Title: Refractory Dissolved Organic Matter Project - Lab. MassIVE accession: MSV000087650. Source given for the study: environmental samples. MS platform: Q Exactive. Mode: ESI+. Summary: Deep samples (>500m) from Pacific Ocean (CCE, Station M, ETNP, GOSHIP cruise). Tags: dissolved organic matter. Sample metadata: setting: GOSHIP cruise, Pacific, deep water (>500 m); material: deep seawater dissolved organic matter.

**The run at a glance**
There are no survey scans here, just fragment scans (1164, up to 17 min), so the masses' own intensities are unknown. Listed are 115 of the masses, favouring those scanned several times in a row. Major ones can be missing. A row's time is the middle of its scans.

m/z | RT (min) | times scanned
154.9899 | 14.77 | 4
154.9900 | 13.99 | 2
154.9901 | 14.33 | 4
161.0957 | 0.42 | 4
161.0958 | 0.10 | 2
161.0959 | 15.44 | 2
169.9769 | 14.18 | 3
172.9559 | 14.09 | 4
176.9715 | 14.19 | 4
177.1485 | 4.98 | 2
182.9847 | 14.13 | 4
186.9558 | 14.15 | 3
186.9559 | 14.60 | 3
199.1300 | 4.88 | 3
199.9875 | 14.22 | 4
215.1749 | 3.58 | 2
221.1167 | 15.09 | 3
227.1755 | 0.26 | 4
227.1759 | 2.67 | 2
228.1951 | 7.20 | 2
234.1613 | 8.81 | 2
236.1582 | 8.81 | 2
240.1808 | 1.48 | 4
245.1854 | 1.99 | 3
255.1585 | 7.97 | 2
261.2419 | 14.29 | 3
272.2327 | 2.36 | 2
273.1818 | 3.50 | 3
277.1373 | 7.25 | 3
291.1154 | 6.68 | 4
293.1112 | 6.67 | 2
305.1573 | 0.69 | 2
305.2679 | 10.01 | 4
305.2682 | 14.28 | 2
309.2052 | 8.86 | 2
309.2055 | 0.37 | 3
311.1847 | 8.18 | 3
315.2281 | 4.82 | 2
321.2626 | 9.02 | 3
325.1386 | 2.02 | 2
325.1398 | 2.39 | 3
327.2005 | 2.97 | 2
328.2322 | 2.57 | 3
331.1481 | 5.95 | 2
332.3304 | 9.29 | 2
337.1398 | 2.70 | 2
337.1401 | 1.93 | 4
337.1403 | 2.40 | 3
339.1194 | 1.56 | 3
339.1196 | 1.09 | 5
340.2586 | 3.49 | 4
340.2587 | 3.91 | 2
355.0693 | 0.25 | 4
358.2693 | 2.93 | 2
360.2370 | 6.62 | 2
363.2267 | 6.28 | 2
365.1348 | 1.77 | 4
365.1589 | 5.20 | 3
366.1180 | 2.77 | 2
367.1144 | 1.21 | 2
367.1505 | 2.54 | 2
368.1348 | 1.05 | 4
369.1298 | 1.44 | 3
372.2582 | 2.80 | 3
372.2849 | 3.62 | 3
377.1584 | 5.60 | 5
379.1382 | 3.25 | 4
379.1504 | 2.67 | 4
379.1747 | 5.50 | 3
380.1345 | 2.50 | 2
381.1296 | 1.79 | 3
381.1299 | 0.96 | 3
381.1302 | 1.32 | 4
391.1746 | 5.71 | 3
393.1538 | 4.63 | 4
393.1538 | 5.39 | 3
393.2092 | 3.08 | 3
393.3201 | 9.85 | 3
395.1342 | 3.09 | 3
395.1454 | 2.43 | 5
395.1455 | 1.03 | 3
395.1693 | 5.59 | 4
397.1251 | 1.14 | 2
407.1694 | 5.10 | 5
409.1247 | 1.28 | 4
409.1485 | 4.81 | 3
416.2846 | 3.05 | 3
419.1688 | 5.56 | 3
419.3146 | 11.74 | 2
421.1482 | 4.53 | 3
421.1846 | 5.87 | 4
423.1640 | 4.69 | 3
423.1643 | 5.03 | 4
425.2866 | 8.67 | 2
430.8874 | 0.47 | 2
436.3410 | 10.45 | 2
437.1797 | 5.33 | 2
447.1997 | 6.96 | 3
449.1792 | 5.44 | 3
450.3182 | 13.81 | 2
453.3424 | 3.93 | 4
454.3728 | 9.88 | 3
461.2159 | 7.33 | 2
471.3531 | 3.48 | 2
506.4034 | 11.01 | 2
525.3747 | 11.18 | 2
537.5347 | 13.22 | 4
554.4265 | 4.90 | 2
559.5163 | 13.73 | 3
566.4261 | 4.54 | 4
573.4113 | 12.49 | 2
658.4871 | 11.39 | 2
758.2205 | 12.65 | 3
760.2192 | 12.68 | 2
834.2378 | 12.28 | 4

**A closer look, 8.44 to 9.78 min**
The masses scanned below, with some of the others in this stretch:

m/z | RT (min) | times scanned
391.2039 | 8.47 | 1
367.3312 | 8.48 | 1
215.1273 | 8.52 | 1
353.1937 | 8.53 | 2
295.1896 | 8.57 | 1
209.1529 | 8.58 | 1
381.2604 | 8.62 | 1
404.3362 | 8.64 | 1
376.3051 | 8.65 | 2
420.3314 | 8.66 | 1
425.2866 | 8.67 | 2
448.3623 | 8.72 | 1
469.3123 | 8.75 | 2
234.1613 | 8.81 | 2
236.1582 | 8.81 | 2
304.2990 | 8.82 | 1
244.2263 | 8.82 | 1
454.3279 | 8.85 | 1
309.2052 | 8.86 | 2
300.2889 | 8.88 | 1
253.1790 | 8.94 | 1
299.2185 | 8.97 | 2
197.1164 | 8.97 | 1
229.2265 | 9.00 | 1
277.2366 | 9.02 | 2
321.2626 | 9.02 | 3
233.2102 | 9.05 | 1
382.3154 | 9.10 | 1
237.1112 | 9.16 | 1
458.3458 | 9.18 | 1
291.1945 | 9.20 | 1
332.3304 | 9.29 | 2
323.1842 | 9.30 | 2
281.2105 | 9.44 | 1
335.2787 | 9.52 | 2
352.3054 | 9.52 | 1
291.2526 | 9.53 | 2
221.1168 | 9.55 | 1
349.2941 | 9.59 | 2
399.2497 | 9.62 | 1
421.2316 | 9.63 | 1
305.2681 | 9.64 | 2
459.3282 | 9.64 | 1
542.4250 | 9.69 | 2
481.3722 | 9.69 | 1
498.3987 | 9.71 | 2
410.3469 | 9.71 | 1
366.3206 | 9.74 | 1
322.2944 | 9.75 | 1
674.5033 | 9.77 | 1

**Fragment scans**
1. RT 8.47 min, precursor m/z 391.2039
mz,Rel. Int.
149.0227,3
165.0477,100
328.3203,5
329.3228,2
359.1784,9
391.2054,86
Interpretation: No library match. Formula candidates: C21H31N2O3S+, score 0.54. If right, neutral C21H30N2O3S, [M+H]+.

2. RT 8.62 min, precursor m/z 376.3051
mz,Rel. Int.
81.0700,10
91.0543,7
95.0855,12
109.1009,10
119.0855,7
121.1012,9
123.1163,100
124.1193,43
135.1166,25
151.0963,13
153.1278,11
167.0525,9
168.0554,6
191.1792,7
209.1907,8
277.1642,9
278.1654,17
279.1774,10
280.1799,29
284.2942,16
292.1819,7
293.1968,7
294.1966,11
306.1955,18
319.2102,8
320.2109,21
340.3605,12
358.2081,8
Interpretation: Tentative composition C20H42NO5+.
Fragment ions: m/z 284.2942 C18H38NO+ (C2H4O4 lost) | m/z 191.1792 C14H23+ | m/z 151.0963 C6H15O4+ | m/z 135.1166 C10H15+ | m/z 123.1163 C9H15+ | m/z 121.1012 C9H13+ | m/z 119.0855 C9H11+ | m/z 109.1009 C8H13+ | m/z 95.0855 C7H11+ | m/z 91.0543 C7H7+ | m/z 81.0700 C6H9+

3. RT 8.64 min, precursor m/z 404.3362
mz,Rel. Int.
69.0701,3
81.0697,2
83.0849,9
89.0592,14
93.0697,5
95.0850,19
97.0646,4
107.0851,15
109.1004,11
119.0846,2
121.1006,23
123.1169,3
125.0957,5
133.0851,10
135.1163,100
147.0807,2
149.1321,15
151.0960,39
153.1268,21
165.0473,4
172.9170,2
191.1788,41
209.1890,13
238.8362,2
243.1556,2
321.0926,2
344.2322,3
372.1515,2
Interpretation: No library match. Formula candidates: C22H46NO5+, score 0.88. If right, neutral C22H42O5, [M+NH4]+. Under C22H46NO5+: fragments: 209.1890 C14H25O+, 191.1788 C14H23+, 153.1268 C10H17O+, 151.0960 C6H15O4+, 149.1321 C11H17+, 135.1163 C10H15+, 125.0957 C8H13O+, 121.1006 C9H13+, 109.1004 C8H13+, 107.0851 C8H11+, 95.0850 C7H11+, 93.0697 C7H9+, 83.0849 C6H11+.

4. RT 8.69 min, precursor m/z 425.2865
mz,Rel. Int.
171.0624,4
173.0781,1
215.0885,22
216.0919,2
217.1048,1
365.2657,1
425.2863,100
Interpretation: Likely formula C22H42O6 ([M+Na]+, ion C22H42NaO6+).
Fragment ions: m/z 425.2863 precursor | m/z 365.2657 C20H38NaO4+ (C2H4O2 lost) | m/z 215.0885 C8H16NaO5+ | m/z 173.0781 C6H14NaO4+ | m/z 171.0624 C6H12NaO4+

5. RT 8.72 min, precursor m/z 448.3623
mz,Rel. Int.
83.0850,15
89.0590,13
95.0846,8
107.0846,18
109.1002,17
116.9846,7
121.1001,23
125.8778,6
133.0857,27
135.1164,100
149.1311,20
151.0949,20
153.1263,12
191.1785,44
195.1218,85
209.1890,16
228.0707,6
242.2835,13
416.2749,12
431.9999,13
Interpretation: Likely formula C24H46O6 ([M+NH4]+, ion C24H50NO6+).
Fragment ions: m/z 242.2835 C16H36N+ | m/z 209.1890 C14H25O+ | m/z 195.1218 C8H19O5+ | m/z 191.1785 C14H23+ | m/z 153.1263 C10H17O+ | m/z 151.0949 C6H15O4+ | m/z 149.1311 C11H17+ | m/z 135.1164 C10H15+ | m/z 121.1001 C9H13+ | m/z 109.1002 C8H13+ | m/z 107.0846 C8H11+ | m/z 95.0846 C7H11+ | m/z 83.0850 C6H11+

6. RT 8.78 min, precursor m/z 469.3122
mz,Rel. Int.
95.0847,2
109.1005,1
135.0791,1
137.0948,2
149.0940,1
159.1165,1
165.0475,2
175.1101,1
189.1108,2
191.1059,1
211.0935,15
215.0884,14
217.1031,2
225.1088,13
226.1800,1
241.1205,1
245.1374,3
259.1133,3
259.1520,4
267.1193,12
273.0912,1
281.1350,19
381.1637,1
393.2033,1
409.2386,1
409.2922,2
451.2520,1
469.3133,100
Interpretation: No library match. Formula candidates: C24H46NaO7+, score 0.29. By mass alone: 159.1165 C12H15+, 95.0847 C7H11+.

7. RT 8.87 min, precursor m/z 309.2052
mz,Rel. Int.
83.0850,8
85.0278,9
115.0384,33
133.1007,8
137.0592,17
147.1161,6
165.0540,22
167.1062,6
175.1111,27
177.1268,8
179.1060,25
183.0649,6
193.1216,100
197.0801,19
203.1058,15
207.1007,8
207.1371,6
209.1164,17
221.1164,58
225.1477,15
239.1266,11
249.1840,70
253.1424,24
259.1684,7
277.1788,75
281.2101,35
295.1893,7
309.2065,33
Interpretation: Composition C18H29O4+; not identified further.
Fragment ions: m/z 309.2065 precursor | m/z 295.1893 C17H27O4+ (CH2 lost) | m/z 281.2101 C17H29O3+ (CO lost) | m/z 277.1788 C17H25O3+ (CH4O lost) | m/z 259.1684 C17H23O2+ | m/z 253.1424 C14H21O4+ (C4H8 lost) | m/z 249.1840 C16H25O2+ (C2H4O2 lost) | m/z 239.1266 C13H19O4+ (C5H10 lost) | m/z 225.1477 C13H21O3+ (C5H8O lost) | m/z 221.1164 C13H17O3+ (C5H12O lost) | m/z 209.1164 C12H17O3+ (C6H12O lost) | m/z 207.1371 C13H19O2+ (C5H10O2 lost) | m/z 207.1007 C12H15O3+ (C6H14O lost) | m/z 197.0801 C10H13O4+ (C8H16 lost) | m/z 193.1216 C12H17O2+ (C6H12O2 lost) | m/z 183.0649 C9H11O4+ (C9H18 lost) | m/z 179.1060 C11H15O2+ (C7H14O2 lost) | m/z 177.1268 C12H17O+ (C6H12O3 lost) | m/z 175.1111 C12H15O+ (C6H14O3 lost) | m/z 167.1062 C10H15O2+ (C8H14O2 lost) | m/z 165.0540 C9H9O3+ (C9H20O lost) | m/z 147.1161 C11H15+ (C7H14O4 lost) | m/z 137.0592 C8H9O2+ (C10H20O2 lost) | m/z 133.1007 C10H13+ (C8H16O4 lost) | m/z 115.0384 C5H7O3+ (C13H22O lost) | m/z 85.0278 C4H5O2+ | m/z 83.0850 C6H11+

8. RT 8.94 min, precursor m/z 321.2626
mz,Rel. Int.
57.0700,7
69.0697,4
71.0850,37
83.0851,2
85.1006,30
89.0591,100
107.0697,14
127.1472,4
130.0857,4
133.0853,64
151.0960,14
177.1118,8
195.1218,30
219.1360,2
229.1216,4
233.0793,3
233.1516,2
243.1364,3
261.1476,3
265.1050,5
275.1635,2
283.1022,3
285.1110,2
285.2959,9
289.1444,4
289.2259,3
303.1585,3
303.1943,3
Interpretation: Likely formula C17H36O5 ([M+H]+, ion C17H37O5+). Class: Organooxygen compounds.
Fragment ions: m/z 195.1218 C8H19O5+ (C9H18 lost) | m/z 151.0960 C6H15O4+ (C11H22O lost) | m/z 107.0697 C4H11O3+ | m/z 85.1006 C6H13+ | m/z 71.0850 C5H11+ | m/z 57.0700 C4H9+

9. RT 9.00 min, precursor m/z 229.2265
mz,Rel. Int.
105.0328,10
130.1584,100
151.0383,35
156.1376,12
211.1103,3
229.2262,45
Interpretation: Tentative composition C13H29N2O+. This spectrum alone may not be enough to confirm it.
Chance of each structure for C13H28N2O [M+H]+: 1,1,3-tributylurea, CCCCNC(=O)N(CCCC)CCCC (0.16) | something else (0.84)
Fragment ions: m/z 229.2262 precursor | m/z 156.1376 C9H18NO+ (C4H11N lost) | m/z 130.1584 C8H20N+ (C5H9NO lost)

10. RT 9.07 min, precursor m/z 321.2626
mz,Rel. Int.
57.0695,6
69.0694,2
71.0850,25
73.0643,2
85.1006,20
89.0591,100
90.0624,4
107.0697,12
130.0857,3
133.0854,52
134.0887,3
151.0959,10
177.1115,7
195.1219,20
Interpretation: Likely formula C17H36O5 ([M+H]+, ion C17H37O5+). Class: Organooxygen compounds.
Chance of each structure for C17H36O5 [M+H]+: 2-[2-[2-(2-nonoxyethoxy)ethoxy]ethoxy]ethanol, CCCCCCCCCOCCOCCOCCOCCO (0.49) | 2-[2-[2-[2-(7-methyloctoxy)ethoxy]ethoxy]ethoxy]ethanol, CC(C)CCCCCCOCCOCCOCCOCCO (0.04) | 2-[2-[2-[2-(2-methyloctoxy)ethoxy]ethoxy]ethoxy]ethanol, CCCCCCC(C)COCCOCCOCCOCCO (0.04) | 2-[2-[2-[2-(3-methyloctoxy)ethoxy]ethoxy]ethoxy]ethanol, CCCCCC(C)CCOCCOCCOCCOCCO (0.04) | 2-[2-[2-[2-(6-methyloctoxy)ethoxy]ethoxy]ethoxy]ethanol, CCC(C)CCCCCOCCOCCOCCOCCO (0.03) | something else (0.36)
Fragment ions: m/z 195.1219 C8H19O5+ (C9H18 lost) | m/z 151.0959 C6H15O4+ (C11H22O lost) | m/z 107.0697 C4H11O3+ | m/z 85.1006 C6H13+ | m/z 71.0850 C5H11+ | m/z 57.0695 C4H9+

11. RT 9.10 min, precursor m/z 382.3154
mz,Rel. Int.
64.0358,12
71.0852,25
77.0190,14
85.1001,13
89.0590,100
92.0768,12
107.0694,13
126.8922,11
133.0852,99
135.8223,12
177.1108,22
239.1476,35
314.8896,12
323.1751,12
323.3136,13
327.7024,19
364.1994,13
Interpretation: Likely 3,6,9,12,15-Pentaoxatetracosan-1-ol, CCCCCCCCCOCCOCCOCCOCCOCCO (C19H40O6, [M+NH4]+).
Chance of each structure for C19H40O6 [M+NH4]+: 3,6,9,12,15-Pentaoxatetracosan-1-ol, CCCCCCCCCOCCOCCOCCOCCOCCO (0.70) | something else (0.30)
Fragment ions: m/z 239.1476 C10H23O6+ (*OCCOCCOCCOCCOCCO) | m/z 177.1108 C8H17O4+ (*CCOCCOCCOCCO) | m/z 133.0852 C6H13O3+ (*CCOCCOCCO) | m/z 107.0694 C4H11O3+ (*OCCOCCO) | m/z 89.0590 C4H9O2+ (*CCOCCO) | m/z 85.1001 C6H13+ (*CCCCCC) | m/z 71.0852 C5H11+ (*CCCCC)

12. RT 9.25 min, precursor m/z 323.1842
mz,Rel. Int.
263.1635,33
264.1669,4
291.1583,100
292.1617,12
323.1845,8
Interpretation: Likely formula C18H26O5 ([M+H]+, ion C18H27O5+).
Fragment ions: m/z 323.1845 precursor | m/z 291.1583 C17H23O4+ (CH4O lost) | m/z 263.1635 C16H23O3+ (C2H4O2 lost)

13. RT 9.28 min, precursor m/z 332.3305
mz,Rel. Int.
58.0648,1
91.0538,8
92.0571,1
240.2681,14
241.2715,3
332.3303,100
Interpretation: Benzyl-dimethyl-tetradecylammonium, CCCCCCCCCCCCCC[N+](C)(C)Cc1ccccc1 or a close isomer (C23H42N, [M]+). Class: Benzene and substituted derivatives.
Fragment ions: m/z 332.3303 precursor | m/z 240.2681 C16H34N+ (C7H8 lost) | m/z 91.0538 C7H7+ | m/z 58.0648 C3H8N+

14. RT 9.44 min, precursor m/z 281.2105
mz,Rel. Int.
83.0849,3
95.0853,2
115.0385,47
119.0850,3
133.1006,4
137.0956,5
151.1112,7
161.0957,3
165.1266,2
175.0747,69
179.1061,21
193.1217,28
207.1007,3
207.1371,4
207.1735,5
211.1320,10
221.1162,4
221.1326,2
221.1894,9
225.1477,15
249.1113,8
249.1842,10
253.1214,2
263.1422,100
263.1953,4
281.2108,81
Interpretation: Composition C17H29O3+; not identified further.

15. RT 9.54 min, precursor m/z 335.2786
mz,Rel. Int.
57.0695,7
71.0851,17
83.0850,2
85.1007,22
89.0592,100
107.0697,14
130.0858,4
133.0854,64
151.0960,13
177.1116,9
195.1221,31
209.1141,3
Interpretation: Likely formula C18H38O5 ([M+H]+, ion C18H39O5+). Class: Organooxygen compounds.
Fragment ions: m/z 195.1221 C8H19O5+ (C10H20 lost) | m/z 151.0960 C6H15O4+ (C12H24O lost) | m/z 107.0697 C4H11O3+ | m/z 85.1007 C6H13+ | m/z 71.0851 C5H11+ | m/z 57.0695 C4H9+

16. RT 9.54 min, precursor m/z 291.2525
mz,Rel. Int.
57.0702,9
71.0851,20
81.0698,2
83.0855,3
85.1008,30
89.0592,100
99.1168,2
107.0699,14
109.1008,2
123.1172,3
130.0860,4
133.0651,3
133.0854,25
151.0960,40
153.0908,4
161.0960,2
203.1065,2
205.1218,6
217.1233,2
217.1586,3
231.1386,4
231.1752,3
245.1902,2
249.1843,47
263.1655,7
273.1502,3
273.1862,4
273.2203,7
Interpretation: Likely formula C16H34O4 ([M+H]+, ion C16H35O4+). Class: Organooxygen compounds.
Chance of each structure for C16H34O4 [M+H]+: 2-[2-(2-decoxyethoxy)ethoxy]ethanol, CCCCCCCCCCOCCOCCOCCO (0.23) | 2-[2-[2-(8-methylnonoxy)ethoxy]ethoxy]ethanol, CC(C)CCCCCCCOCCOCCOCCO (0.08) | something else (0.69)
Fragment ions: m/z 151.0960 C6H15O4+ (C10H20 lost) | m/z 107.0699 C4H11O3+ (C12H24O lost) | m/z 85.1008 C6H13+ | m/z 71.0851 C5H11+ | m/z 57.0702 C4H9+

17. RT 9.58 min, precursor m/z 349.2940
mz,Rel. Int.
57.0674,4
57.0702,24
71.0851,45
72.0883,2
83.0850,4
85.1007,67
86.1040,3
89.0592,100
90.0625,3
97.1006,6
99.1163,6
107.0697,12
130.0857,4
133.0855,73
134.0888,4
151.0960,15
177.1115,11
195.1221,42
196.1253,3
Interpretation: Level 3: related to the [M+H]+ ion of 3,6,9,12-Tetraoxatetracosan-1-ol, CCCCCCCCCCCCOCCOCCOCCOCCO, with -CH2 (-14.0157 Da). That gives C19H40O5 ([M+H]+). Likely change: one CH2 fewer (demethylated form or lower homolog). The scaffold is a hypothesis.
Fragment ions: m/z 195.1221 C8H19O5+ (C11H22 lost) | m/z 151.0960 C6H15O4+ (C13H26O lost) | m/z 107.0697 C4H11O3+ | m/z 99.1163 C7H15+ | m/z 97.1006 C7H13+ | m/z 85.1007 C6H13+ | m/z 83.0850 C6H11+ | m/z 71.0851 C5H11+ | m/z 57.0702 C4H9+

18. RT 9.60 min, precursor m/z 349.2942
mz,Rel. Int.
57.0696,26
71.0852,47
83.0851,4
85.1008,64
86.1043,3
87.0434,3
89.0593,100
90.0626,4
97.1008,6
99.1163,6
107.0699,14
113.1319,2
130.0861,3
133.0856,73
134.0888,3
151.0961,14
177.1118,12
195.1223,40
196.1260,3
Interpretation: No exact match. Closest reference: 3,6,9,12-Tetraoxatetracosan-1-ol, CCCCCCCCCCCCOCCOCCOCCOCCO ([M+H]+ 363.3105), shifted by -14.0157 (-CH2). Formula C19H40O5, [M+H]+. Most simply one CH2 fewer (demethylated form or lower homolog), position undetermined. The scaffold is a hypothesis.
Fragment ions: m/z 195.1223 C8H19O5+ (C11H22 lost) | m/z 151.0961 C6H15O4+ (C13H26O lost) | m/z 113.1319 C8H17+ | m/z 107.0699 C4H11O3+ | m/z 99.1163 C7H15+ | m/z 97.1008 C7H13+ | m/z 87.0434 C4H7O2+ | m/z 85.1008 C6H13+ | m/z 83.0851 C6H11+ | m/z 71.0852 C5H11+ | m/z 57.0696 C4H9+

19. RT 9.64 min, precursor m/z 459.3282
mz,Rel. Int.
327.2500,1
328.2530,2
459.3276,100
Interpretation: Composition C23H48NaO7+; not identified further. This ion alone may not settle the call.

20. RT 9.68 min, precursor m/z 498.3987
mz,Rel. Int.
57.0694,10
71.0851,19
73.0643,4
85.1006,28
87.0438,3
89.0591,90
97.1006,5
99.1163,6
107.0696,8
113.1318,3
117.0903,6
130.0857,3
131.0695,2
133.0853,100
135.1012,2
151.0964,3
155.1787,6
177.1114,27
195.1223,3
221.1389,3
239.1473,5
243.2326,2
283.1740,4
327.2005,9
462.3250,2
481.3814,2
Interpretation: [M+NH4]+ of C25H52O8; a weak lead is CCCCCCCCCCCOCCOCCOCCOCCOCCOCCOCCO or something close to it. Class: Organooxygen compounds.
Fragment ions: m/z 327.2005 C14H31O8+ (C11H25N lost) | m/z 283.1740 C12H27O7+ | m/z 239.1473 C10H23O6+ | m/z 177.1114 C8H17O4+ | m/z 155.1787 C11H23+ | m/z 133.0853 C6H13O3+ | m/z 117.0903 C6H13O2+ | m/z 107.0696 C4H11O3+ | m/z 99.1163 C7H15+ | m/z 97.1006 C7H13+ | m/z 89.0591 C4H9O2+ | m/z 85.1006 C6H13+ | m/z 71.0851 C5H11+ | m/z 57.0694 C4H9+

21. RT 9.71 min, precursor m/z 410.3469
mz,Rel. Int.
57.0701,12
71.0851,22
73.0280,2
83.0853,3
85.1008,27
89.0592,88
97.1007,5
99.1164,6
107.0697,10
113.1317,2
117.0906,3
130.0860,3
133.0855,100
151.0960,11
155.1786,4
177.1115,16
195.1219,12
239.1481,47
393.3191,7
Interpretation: [M+NH4]+ of C21H44O6; a weak lead is 2-[2-[2-[2-(2-undecoxyethoxy)ethoxy]ethoxy]ethoxy]ethanol, CCCCCCCCCCCOCCOCCOCCOCCOCCO or something close to it.
Fragment ions: m/z 393.3191 C21H45O6+ (NH3 lost) | m/z 239.1481 C10H23O6+ (C11H25N lost) | m/z 195.1219 C8H19O5+ | m/z 155.1786 C11H23+ | m/z 151.0960 C6H15O4+ | m/z 107.0697 C4H11O3+ | m/z 99.1164 C7H15+ | m/z 97.1007 C7H13+ | m/z 85.1008 C6H13+ | m/z 71.0851 C5H11+ | m/z 57.0701 C4H9+

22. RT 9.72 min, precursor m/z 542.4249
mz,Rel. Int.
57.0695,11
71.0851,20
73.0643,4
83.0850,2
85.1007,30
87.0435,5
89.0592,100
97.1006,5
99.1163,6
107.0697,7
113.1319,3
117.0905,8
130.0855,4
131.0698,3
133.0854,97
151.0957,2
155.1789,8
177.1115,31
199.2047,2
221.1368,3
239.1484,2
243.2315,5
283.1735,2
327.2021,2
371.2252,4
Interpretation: [M+NH4]+ of C27H56O9; a weak lead is CCCCCCCCCCCOCCOCCOCCOCCOCCOCCOCCOCCO or something close to it. Class: Organooxygen compounds.
Fragment ions: m/z 243.2315 C15H31O2+ | m/z 177.1115 C8H17O4+ | m/z 155.1789 C11H23+ | m/z 133.0854 C6H13O3+ | m/z 117.0905 C6H13O2+ | m/z 107.0697 C4H11O3+ | m/z 99.1163 C7H15+ | m/z 97.1006 C7H13+ | m/z 89.0592 C4H9O2+ | m/z 87.0435 C4H7O2+ | m/z 85.1007 C6H13+ | m/z 73.0643 C4H9O+ | m/z 71.0851 C5H11+ | m/z 57.0695 C4H9+

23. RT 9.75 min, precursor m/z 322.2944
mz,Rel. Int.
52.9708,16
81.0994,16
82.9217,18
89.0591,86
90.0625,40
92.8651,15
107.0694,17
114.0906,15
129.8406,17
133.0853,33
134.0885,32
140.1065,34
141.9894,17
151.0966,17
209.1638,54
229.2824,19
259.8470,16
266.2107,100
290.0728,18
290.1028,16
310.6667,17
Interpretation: Tentative composition C17H40NO4+. This ion alone may not settle the call.

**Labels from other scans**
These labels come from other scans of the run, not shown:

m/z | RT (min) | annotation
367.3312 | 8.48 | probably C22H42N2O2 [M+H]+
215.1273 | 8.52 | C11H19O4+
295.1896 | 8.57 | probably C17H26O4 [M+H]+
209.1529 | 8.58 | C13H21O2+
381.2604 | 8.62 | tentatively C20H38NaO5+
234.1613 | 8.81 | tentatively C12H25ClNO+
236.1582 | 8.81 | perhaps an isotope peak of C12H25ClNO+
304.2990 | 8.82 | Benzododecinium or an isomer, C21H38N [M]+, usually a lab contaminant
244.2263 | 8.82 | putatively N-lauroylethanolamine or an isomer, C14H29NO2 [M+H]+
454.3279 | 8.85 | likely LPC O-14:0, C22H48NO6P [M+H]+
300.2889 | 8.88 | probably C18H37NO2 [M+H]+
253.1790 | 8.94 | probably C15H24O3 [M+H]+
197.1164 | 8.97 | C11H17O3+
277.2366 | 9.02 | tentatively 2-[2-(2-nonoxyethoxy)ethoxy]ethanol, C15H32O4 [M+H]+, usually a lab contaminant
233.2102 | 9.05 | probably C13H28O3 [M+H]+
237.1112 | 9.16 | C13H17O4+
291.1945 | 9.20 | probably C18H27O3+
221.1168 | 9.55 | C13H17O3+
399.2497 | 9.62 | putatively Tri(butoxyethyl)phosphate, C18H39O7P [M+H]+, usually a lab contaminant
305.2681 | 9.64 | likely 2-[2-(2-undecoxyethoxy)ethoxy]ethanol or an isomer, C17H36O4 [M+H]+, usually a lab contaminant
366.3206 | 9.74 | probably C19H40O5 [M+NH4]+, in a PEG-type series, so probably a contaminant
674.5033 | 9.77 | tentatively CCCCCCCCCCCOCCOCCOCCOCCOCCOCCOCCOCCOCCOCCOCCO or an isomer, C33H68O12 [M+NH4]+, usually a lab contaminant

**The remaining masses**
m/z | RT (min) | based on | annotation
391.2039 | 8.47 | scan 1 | unlabelled
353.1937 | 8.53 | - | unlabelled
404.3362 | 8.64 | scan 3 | unlabelled
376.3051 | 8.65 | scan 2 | tentatively C20H42NO5+
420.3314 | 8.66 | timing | probably [M+NH4]+ of the molecule that gives 425.2866 (C22H42O6)
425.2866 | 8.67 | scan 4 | probably C22H42O6 [M+Na]+
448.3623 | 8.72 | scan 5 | probably C24H46O6 [M+NH4]+
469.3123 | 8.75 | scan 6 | unlabelled
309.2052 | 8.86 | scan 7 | C18H29O4+
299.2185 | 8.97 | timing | probably [M+Na]+ of the molecule that gives 277.2366 (tentatively 2-[2-(2-nonoxyethoxy)ethoxy]ethanol), usually a lab contaminant
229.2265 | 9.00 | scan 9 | tentatively C13H29N2O+
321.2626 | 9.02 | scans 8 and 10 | probably C17H36O5 [M+H]+
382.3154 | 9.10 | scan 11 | likely 3,6,9,12,15-Pentaoxatetracosan-1-ol, C19H40O6 [M+NH4]+, usually a lab contaminant
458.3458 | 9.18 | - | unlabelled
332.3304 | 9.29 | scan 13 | Benzyl-dimethyl-tetradecylammonium or an isomer, C23H42N [M]+, usually a lab contaminant
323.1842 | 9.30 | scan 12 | probably C18H26O5 [M+H]+
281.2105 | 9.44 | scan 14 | probably C17H29O3+
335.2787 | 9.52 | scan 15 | probably C18H38O5 [M+H]+
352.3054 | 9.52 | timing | probably [M+NH4]+ of the molecule that gives 335.2787 (C18H38O5)
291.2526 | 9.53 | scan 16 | probably C16H34O4 [M+H]+
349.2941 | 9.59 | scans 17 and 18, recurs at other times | probably C19H40O5 [M+H]+ (perhaps background, or a peak's tail)
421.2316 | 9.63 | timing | probably [M+Na]+ of the molecule that gives 399.2497 (putatively Tri(butoxyethyl)phosphate), usually a lab contaminant
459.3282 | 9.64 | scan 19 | probably C23H48NaO7+
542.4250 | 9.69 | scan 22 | tentatively CCCCCCCCCCCOCCOCCOCCOCCOCCOCCOCCOCCO or an isomer, C27H56O9 [M+NH4]+, usually a lab contaminant
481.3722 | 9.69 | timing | probably [M+H]+ of the molecule that gives 498.3987 (tentatively CCCCCCCCCCCOCCOCCOCCOCCOCCOCCOCCO or an isomer), usually a lab contaminant
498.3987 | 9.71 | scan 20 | tentatively CCCCCCCCCCCOCCOCCOCCOCCOCCOCCOCCO or an isomer, C25H52O8 [M+NH4]+, usually a lab contaminant
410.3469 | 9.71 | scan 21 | tentatively 2-[2-[2-[2-(2-undecoxyethoxy)ethoxy]ethoxy]ethoxy]ethanol or an isomer, C21H44O6 [M+NH4]+, usually a lab contaminant
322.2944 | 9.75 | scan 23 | tentatively C17H40NO4+, in a PEG-type series, so probably a contaminant

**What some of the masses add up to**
- At 8.67 min, 2 masses probably come from one molecule, C22H42O6: 425.2866 [M+Na]+ and 420.3314 [M+NH4]+.
- At 9.02 min, 2 masses probably come from one molecule, tentatively 2-[2-(2-nonoxyethoxy)ethoxy]ethanol (C15H32O4), usually a lab contaminant: 277.2366 [M+H]+ and 299.2185 [M+Na]+.
- At 9.52 min, 2 masses probably come from one molecule, C18H38O5: 335.2787 [M+H]+ and 352.3054 [M+NH4]+.
- At 9.62 min, 2 masses probably come from one molecule, putatively Tri(butoxyethyl)phosphate (C18H39O7P), usually a lab contaminant: 399.2497 [M+H]+ and 421.2316 [M+Na]+.
- At 9.71 min, 2 masses probably come from one molecule, tentatively CCCCCCCCCCCOCCOCCOCCOCCOCCOCCOCCO or an isomer (C25H52O8), usually a lab contaminant: 498.3987 [M+NH4]+ and 481.3722 [M+H]+.